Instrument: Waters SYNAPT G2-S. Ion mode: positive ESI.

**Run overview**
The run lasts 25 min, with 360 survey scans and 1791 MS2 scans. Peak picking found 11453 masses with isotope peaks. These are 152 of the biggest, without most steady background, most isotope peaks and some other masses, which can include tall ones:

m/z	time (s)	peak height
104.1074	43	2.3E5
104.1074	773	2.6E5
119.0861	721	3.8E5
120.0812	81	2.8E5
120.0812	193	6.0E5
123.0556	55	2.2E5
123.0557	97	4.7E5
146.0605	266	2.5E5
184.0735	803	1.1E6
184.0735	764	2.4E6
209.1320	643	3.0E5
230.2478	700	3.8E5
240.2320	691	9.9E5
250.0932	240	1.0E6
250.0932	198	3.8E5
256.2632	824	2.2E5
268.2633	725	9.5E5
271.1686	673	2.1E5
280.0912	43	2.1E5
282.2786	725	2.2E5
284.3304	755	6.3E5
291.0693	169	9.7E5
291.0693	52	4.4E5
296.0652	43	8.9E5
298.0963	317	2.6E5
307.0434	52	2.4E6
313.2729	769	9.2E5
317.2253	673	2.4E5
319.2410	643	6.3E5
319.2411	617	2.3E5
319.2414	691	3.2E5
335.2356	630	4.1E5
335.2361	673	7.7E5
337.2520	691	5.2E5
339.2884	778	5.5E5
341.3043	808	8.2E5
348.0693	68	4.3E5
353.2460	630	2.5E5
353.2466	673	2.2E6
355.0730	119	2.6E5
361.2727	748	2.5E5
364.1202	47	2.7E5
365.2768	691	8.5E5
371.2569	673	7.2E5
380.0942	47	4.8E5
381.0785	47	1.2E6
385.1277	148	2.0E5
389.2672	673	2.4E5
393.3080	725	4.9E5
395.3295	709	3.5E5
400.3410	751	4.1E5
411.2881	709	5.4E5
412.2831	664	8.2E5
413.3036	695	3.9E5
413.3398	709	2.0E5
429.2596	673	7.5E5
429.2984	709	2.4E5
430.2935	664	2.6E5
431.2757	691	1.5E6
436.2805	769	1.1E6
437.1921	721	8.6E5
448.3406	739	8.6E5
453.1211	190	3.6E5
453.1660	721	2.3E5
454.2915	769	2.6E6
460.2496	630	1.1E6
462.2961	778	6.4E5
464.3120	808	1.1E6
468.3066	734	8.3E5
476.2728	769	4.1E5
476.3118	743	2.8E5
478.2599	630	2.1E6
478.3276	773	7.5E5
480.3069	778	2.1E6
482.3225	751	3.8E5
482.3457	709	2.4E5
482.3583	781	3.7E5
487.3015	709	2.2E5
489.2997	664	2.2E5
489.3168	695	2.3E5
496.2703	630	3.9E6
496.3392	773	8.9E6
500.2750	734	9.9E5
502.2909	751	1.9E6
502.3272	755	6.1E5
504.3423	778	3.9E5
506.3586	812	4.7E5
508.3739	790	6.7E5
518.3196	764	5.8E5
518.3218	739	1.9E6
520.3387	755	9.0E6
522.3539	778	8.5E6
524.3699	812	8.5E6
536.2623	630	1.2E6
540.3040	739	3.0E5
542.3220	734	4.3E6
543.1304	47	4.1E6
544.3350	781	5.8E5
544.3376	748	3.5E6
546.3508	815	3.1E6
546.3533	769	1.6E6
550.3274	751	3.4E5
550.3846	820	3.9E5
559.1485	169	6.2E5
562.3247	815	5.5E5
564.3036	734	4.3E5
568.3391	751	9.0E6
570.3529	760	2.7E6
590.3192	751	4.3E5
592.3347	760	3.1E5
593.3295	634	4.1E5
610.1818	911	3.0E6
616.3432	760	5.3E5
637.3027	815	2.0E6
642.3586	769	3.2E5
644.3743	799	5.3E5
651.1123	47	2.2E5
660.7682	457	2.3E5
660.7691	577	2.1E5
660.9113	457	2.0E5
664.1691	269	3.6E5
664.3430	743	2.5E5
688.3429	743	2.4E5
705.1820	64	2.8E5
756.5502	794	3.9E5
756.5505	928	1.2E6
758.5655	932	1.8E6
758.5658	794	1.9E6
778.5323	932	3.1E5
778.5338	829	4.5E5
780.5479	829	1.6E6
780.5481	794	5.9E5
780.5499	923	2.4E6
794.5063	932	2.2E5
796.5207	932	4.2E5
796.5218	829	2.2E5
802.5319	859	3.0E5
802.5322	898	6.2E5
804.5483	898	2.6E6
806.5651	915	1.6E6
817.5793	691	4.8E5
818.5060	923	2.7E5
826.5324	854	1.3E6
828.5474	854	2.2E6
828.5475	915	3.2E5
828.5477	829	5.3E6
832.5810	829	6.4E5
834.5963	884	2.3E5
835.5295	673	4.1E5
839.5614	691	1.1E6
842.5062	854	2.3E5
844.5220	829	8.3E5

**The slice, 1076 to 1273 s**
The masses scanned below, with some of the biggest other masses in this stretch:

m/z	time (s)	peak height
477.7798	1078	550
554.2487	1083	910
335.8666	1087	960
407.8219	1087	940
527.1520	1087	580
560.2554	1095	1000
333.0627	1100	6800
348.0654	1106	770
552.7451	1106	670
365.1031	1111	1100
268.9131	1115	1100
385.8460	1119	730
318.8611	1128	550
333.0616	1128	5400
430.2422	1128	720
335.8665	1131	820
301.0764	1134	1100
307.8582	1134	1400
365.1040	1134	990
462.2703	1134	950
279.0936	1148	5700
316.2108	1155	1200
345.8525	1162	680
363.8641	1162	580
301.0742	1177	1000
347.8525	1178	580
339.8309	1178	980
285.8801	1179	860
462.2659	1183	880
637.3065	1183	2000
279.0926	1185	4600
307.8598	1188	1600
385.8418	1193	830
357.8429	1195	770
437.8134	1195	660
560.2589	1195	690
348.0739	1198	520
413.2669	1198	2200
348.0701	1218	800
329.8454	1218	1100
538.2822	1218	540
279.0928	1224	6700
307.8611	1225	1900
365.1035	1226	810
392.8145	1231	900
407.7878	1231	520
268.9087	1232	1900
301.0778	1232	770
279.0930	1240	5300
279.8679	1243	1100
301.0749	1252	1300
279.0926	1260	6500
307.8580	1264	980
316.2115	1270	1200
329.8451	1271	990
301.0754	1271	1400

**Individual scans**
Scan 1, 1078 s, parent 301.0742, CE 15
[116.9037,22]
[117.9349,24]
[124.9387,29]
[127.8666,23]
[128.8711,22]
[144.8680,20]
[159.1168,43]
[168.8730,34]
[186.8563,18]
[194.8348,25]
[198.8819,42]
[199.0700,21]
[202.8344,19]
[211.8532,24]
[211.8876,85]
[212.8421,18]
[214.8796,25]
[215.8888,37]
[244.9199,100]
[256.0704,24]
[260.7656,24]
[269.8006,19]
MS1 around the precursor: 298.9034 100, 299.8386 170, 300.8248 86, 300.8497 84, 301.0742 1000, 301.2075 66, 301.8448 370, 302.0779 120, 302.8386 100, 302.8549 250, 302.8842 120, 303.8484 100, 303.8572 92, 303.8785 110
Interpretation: The ion is C18H15NaOP+. Another ion of the same compound would help confirm this. Some main peaks are unassigned, so the spectrum may be mixed.

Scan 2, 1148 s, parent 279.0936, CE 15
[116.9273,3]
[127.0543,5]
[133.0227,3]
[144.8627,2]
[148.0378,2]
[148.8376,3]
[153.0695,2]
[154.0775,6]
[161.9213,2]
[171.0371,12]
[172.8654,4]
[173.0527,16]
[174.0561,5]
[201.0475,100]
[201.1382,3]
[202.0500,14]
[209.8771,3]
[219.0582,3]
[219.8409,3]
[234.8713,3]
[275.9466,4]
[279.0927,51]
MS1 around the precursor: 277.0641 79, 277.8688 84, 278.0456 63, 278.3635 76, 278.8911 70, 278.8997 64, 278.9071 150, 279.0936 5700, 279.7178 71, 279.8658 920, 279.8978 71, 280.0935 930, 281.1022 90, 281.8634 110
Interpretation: Tentatively Triphenylphosphine oxide, O=P(c1ccccc1)(c1ccccc1)c1ccccc1 (C18H15OP, [M+H]+). Class: Benzene and substituted derivatives. This scan alone may not settle the call.
Structure candidates for C18H15OP [M+H]+, most likely first: Triphenylphosphine oxide, O=P(c1ccccc1)(c1ccccc1)c1ccccc1 (0.66); none of these (0.34)
Peak assignments: 201.0475 C12H10OP+ loss of C6H6; 279.0927 C18H16OP+ precursor

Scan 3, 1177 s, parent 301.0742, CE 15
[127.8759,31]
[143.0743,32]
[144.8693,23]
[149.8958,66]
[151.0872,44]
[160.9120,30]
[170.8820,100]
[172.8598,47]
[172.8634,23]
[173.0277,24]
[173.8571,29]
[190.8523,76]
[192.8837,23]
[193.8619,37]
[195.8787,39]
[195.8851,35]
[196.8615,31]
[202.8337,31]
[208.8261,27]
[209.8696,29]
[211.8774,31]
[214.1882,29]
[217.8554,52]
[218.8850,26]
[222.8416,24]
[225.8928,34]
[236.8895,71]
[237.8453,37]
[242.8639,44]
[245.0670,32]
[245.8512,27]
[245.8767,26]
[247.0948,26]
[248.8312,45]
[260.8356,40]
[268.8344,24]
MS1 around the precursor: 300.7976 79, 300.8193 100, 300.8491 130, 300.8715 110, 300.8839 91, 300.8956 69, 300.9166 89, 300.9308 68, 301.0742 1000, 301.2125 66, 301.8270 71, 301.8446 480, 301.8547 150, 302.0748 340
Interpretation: Ion formula probably C18H15NaOP+. Another ion of the same compound would help confirm this. Some main peaks are unassigned, so the spectrum may be mixed. The spectrum may be mixed.

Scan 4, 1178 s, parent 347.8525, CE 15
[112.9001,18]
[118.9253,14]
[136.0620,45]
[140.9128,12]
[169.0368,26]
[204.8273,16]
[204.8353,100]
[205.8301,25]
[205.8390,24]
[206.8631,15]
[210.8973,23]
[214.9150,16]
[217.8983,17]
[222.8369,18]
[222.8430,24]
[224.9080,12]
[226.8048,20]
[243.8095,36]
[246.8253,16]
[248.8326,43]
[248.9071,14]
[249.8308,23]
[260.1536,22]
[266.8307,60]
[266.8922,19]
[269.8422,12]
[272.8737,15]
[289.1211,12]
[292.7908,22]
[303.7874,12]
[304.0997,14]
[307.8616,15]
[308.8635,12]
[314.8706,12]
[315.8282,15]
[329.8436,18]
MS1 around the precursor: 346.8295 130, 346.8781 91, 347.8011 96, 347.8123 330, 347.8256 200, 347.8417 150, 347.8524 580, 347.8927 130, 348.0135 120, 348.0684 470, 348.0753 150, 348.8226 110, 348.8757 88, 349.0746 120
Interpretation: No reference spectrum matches. No formula scored well. By mass alone: 136.0620 C5H6N5+. Often a marker: 136.0620 (protonated adenine); isomers are possible. The spectrum may be mixed.

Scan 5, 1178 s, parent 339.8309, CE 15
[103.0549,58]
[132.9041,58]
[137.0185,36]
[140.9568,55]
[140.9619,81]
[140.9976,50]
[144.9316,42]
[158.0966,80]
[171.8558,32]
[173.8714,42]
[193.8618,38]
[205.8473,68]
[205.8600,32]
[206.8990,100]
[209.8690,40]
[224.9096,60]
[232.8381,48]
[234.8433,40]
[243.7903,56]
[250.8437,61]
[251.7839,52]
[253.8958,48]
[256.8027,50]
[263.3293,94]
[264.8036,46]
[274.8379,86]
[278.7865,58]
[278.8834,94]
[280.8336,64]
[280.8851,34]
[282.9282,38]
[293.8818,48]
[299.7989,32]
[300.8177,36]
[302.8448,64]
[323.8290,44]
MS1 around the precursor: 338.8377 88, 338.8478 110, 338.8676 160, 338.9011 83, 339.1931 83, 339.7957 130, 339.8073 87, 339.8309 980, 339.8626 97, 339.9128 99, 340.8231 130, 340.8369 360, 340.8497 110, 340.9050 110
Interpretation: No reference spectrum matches. No formula scored well. By mass alone: 103.0549 C8H7+.

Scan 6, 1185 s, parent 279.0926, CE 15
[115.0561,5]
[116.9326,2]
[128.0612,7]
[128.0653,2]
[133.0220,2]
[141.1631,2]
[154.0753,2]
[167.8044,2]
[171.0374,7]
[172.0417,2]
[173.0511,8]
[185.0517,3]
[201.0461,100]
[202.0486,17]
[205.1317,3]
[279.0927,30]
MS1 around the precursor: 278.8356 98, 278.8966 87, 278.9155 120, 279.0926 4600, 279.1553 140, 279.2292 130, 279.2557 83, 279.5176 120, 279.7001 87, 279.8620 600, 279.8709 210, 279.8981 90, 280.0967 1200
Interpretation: Tentatively Triphenylphosphine oxide, O=P(c1ccccc1)(c1ccccc1)c1ccccc1 (C18H15OP, [M+H]+). Class: Benzene and substituted derivatives. This scan alone may not settle the call.
Structure candidates for C18H15OP [M+H]+, most likely first: Triphenylphosphine oxide, O=P(c1ccccc1)(c1ccccc1)c1ccccc1 (0.58); none of these (0.42)
Peak assignments: 201.0461 C12H10OP+ loss of C6H6; 279.0927 C18H16OP+ precursor

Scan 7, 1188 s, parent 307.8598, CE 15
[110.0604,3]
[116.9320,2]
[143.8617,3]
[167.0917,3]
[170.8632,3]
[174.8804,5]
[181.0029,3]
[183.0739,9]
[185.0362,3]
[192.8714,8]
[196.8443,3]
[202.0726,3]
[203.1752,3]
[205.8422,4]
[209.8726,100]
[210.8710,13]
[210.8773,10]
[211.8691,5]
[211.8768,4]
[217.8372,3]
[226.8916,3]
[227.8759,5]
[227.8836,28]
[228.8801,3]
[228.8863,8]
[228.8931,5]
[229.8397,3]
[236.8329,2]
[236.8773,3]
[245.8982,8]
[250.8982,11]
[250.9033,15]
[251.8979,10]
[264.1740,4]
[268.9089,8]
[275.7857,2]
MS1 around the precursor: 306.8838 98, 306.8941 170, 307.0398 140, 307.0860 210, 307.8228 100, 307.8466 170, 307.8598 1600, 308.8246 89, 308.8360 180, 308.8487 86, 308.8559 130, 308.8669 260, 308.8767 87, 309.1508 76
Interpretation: Reads as inorganic or metal-containing ion.

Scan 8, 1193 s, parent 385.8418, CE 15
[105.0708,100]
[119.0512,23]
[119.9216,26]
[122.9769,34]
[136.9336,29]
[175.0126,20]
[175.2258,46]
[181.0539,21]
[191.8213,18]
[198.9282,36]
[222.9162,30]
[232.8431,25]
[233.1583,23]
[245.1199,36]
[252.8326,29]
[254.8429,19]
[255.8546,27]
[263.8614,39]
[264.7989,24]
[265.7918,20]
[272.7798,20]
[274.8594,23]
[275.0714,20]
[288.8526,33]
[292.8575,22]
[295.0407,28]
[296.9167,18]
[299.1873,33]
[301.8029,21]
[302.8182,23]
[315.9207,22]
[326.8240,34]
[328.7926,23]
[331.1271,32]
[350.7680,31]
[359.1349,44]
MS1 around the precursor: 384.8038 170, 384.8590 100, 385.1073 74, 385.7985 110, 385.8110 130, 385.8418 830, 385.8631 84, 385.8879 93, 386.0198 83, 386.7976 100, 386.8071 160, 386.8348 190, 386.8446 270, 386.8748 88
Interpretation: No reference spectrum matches. No formula scored well. By mass alone: 105.0708 C8H9+. The spectrum may be mixed.

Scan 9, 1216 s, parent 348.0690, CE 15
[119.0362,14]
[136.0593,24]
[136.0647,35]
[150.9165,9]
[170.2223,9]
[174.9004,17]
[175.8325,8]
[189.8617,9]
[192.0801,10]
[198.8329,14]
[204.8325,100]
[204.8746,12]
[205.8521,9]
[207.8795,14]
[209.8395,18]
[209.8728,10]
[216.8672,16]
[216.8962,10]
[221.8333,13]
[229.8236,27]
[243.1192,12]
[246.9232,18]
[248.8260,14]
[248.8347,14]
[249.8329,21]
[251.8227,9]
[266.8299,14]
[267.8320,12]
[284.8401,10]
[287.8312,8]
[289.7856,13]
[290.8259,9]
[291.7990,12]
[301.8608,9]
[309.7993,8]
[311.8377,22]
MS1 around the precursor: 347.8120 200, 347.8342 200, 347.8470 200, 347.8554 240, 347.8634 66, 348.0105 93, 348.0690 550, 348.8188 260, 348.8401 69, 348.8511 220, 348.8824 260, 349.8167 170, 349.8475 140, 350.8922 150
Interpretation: Ion formula probably C10H15N5O7P+. Some main peaks are unassigned, so the spectrum may be mixed. The spectrum may be mixed.

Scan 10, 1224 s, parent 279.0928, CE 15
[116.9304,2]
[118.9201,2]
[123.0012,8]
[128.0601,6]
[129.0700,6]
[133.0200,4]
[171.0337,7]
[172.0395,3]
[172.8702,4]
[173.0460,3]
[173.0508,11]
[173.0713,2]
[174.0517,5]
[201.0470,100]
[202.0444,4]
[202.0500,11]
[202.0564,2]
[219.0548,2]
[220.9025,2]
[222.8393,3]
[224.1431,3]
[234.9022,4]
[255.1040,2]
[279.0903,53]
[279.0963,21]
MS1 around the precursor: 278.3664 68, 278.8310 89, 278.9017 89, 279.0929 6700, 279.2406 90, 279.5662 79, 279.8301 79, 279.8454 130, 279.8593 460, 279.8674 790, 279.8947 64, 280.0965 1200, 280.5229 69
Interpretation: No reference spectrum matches. No formula scored well. Losses from the precursor: C6H6 to 201.0470.

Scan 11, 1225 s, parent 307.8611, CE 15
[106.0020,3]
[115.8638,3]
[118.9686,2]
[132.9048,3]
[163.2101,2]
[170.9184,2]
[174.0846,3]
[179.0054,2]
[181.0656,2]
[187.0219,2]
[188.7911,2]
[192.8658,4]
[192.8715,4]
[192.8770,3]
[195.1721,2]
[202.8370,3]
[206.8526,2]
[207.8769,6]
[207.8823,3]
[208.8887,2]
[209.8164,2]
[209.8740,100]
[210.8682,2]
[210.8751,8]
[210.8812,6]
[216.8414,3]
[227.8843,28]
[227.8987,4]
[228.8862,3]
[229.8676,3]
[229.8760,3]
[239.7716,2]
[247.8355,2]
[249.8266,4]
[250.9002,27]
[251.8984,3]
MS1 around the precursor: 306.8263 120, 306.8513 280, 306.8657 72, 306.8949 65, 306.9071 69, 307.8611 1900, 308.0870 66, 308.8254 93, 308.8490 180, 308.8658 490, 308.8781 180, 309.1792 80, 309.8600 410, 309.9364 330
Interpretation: Reads as inorganic or metal-containing ion.

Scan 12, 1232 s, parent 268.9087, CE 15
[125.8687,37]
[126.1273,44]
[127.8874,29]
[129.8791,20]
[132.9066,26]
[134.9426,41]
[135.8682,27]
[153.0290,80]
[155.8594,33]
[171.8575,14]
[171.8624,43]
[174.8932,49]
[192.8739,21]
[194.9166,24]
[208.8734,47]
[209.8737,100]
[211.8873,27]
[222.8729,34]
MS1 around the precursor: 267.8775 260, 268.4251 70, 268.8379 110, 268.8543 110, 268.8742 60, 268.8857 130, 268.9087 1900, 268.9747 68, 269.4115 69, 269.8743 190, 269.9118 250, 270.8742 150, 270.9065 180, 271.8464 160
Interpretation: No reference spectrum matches. No formula scored well.

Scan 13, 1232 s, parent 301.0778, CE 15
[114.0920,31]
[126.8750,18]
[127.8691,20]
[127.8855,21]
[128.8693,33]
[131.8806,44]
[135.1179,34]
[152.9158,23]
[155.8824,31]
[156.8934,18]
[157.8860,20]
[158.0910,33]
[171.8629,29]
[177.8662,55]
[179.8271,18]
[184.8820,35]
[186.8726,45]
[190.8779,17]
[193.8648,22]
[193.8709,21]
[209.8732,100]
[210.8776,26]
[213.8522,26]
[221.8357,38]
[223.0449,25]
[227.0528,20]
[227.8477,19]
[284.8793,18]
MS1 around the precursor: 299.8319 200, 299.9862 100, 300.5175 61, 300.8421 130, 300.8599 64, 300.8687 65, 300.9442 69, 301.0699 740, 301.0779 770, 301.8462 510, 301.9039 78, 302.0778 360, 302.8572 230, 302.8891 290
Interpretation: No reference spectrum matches. No formula scored well. The spectrum may be mixed.

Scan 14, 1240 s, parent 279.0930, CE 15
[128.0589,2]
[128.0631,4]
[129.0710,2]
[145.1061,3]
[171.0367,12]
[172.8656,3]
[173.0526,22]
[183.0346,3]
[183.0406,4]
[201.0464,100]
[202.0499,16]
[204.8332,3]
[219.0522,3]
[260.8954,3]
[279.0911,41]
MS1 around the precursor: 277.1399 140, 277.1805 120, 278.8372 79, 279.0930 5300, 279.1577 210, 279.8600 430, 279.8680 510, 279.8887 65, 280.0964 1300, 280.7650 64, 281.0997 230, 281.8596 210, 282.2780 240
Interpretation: Tentatively Triphenylphosphine oxide, O=P(c1ccccc1)(c1ccccc1)c1ccccc1 (C18H15OP, [M+H]+). Class: Benzene and substituted derivatives.
Structure candidates for C18H15OP [M+H]+, most likely first: Triphenylphosphine oxide, O=P(c1ccccc1)(c1ccccc1)c1ccccc1 (0.70); none of these (0.30)
Peak assignments: 201.0464 C12H10OP+ loss of C6H6; 279.0911 C18H16OP+ precursor

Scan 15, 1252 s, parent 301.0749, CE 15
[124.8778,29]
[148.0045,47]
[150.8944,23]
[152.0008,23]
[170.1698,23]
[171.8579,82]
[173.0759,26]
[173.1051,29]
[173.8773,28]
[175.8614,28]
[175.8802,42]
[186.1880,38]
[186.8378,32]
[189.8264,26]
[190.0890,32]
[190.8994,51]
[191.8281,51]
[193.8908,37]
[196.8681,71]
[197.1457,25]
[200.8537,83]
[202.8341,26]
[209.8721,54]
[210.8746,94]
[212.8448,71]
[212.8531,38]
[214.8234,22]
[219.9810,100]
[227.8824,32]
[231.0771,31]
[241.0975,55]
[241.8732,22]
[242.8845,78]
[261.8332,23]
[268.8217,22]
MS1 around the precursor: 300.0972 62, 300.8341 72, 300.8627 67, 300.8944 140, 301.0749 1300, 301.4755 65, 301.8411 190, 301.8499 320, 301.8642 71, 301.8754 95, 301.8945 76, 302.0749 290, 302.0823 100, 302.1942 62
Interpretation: Ion formula probably C18H15NaOP+. Another ion of the same compound would help confirm this. Some main peaks are unassigned, so the spectrum may be mixed.

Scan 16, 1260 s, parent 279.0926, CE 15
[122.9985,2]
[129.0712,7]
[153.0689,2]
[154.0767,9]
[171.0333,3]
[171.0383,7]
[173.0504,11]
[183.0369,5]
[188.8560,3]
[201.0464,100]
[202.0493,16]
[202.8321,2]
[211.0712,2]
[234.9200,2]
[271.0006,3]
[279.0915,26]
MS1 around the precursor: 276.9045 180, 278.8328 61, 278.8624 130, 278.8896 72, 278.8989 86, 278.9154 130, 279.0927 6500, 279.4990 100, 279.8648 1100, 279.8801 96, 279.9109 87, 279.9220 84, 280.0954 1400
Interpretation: Tentatively Triphenylphosphine oxide, O=P(c1ccccc1)(c1ccccc1)c1ccccc1 (C18H15OP, [M+H]+). Class: Benzene and substituted derivatives. This scan alone may not settle the call.
Structure candidates for C18H15OP [M+H]+, most likely first: Triphenylphosphine oxide, O=P(c1ccccc1)(c1ccccc1)c1ccccc1 (0.70); none of these (0.30)
Peak assignments: 201.0464 C12H10OP+ loss of C6H6; 279.0915 C18H16OP+ precursor

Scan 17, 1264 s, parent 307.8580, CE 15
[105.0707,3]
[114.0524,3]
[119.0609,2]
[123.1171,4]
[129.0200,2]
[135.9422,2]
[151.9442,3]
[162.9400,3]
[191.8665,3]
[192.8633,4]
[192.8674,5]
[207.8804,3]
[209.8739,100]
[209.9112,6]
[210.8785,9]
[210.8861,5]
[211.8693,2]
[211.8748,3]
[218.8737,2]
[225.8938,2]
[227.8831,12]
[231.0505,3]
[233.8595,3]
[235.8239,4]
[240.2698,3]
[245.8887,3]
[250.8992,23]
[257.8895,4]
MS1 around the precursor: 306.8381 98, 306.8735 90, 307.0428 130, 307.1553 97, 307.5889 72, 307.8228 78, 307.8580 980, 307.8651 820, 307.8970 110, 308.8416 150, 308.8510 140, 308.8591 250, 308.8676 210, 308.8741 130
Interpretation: Reads as inorganic or metal-containing ion. The spectrum may be mixed.

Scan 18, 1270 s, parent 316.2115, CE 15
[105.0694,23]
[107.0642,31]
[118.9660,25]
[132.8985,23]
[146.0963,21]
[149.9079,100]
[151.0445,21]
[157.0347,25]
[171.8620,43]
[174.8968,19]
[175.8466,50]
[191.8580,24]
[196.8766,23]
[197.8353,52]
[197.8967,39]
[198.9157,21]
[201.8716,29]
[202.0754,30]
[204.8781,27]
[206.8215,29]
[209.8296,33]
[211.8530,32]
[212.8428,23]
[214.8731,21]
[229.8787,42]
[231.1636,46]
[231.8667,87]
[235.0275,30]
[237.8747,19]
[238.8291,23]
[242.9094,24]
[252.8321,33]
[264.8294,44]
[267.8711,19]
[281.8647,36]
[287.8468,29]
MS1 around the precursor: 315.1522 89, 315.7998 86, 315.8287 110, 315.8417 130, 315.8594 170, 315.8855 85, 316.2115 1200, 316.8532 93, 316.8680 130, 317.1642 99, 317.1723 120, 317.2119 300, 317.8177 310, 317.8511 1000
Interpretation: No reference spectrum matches. No formula scored well. By mass alone: 105.0694 C8H9+. The spectrum may be mixed.

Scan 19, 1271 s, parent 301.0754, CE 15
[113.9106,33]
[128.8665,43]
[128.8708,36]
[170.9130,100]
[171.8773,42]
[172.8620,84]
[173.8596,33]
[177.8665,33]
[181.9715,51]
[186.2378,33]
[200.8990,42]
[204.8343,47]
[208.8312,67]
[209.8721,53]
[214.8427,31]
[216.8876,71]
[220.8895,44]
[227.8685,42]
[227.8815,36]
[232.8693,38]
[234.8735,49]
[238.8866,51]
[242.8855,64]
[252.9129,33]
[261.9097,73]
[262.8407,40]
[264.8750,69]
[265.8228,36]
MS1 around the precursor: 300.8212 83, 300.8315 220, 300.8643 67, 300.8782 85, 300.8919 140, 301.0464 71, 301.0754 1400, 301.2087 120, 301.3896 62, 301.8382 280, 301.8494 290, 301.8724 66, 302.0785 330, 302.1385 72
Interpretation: Ion formula probably C18H15NaOP+. Another ion of the same compound would help confirm this. Some main peaks are unassigned, so the spectrum may be mixed. The spectrum may be mixed.

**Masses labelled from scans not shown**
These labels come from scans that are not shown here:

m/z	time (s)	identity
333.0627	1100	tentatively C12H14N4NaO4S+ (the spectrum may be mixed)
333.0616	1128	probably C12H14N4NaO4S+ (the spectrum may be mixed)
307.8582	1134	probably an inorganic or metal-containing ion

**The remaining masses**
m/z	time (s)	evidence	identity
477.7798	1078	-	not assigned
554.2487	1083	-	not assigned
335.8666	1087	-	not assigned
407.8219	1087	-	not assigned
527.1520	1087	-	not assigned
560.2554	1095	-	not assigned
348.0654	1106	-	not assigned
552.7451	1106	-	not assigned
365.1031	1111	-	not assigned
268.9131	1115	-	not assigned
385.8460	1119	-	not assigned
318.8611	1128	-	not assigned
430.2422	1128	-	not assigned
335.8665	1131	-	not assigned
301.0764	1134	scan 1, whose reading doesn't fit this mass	not assigned
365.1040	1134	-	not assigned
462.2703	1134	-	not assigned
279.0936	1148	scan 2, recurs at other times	tentatively Triphenylphosphine oxide, C18H15OP [M+H]+, usually a lab contaminant (perhaps background, or a peak's tail)
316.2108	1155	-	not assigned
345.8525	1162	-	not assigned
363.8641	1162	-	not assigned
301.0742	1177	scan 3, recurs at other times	tentatively C18H15NaOP+ (the spectrum may be mixed) (perhaps background, or a peak's tail)
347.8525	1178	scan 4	not assigned
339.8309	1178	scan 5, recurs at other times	not assigned (perhaps background, or a peak's tail)
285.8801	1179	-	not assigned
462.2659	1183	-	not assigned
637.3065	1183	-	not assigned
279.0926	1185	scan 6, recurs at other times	tentatively Triphenylphosphine oxide, C18H15OP [M+H]+, usually a lab contaminant (perhaps background, or a peak's tail)
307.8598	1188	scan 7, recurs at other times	probably an inorganic or metal-containing ion (perhaps background, or a peak's tail)
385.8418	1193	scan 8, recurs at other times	not assigned (perhaps background, or a peak's tail)
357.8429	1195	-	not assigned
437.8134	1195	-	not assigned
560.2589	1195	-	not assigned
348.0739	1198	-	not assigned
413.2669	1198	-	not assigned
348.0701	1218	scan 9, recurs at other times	tentatively C10H15N5O7P+ (the spectrum may be mixed) (perhaps background, or a peak's tail)
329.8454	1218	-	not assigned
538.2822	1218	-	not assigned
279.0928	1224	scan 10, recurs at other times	not assigned (perhaps background, or a peak's tail)
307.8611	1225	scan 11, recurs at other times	probably an inorganic or metal-containing ion (perhaps background, or a peak's tail)
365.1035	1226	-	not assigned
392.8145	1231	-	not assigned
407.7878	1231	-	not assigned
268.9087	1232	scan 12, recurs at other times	not assigned (perhaps background, or a peak's tail)
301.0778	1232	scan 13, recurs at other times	not assigned (perhaps background, or a peak's tail)
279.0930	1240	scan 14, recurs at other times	tentatively Triphenylphosphine oxide, C18H15OP [M+H]+, usually a lab contaminant (perhaps background, or a peak's tail)
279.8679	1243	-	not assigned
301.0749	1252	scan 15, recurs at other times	tentatively C18H15NaOP+ (the spectrum may be mixed) (perhaps background, or a peak's tail)
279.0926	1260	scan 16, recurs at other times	tentatively Triphenylphosphine oxide, C18H15OP [M+H]+, usually a lab contaminant (perhaps background, or a peak's tail)
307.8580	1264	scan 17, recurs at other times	probably an inorganic or metal-containing ion (perhaps background, or a peak's tail)
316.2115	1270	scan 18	not assigned
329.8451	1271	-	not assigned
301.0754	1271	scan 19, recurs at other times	tentatively C18H15NaOP+ (the spectrum may be mixed) (perhaps background, or a peak's tail)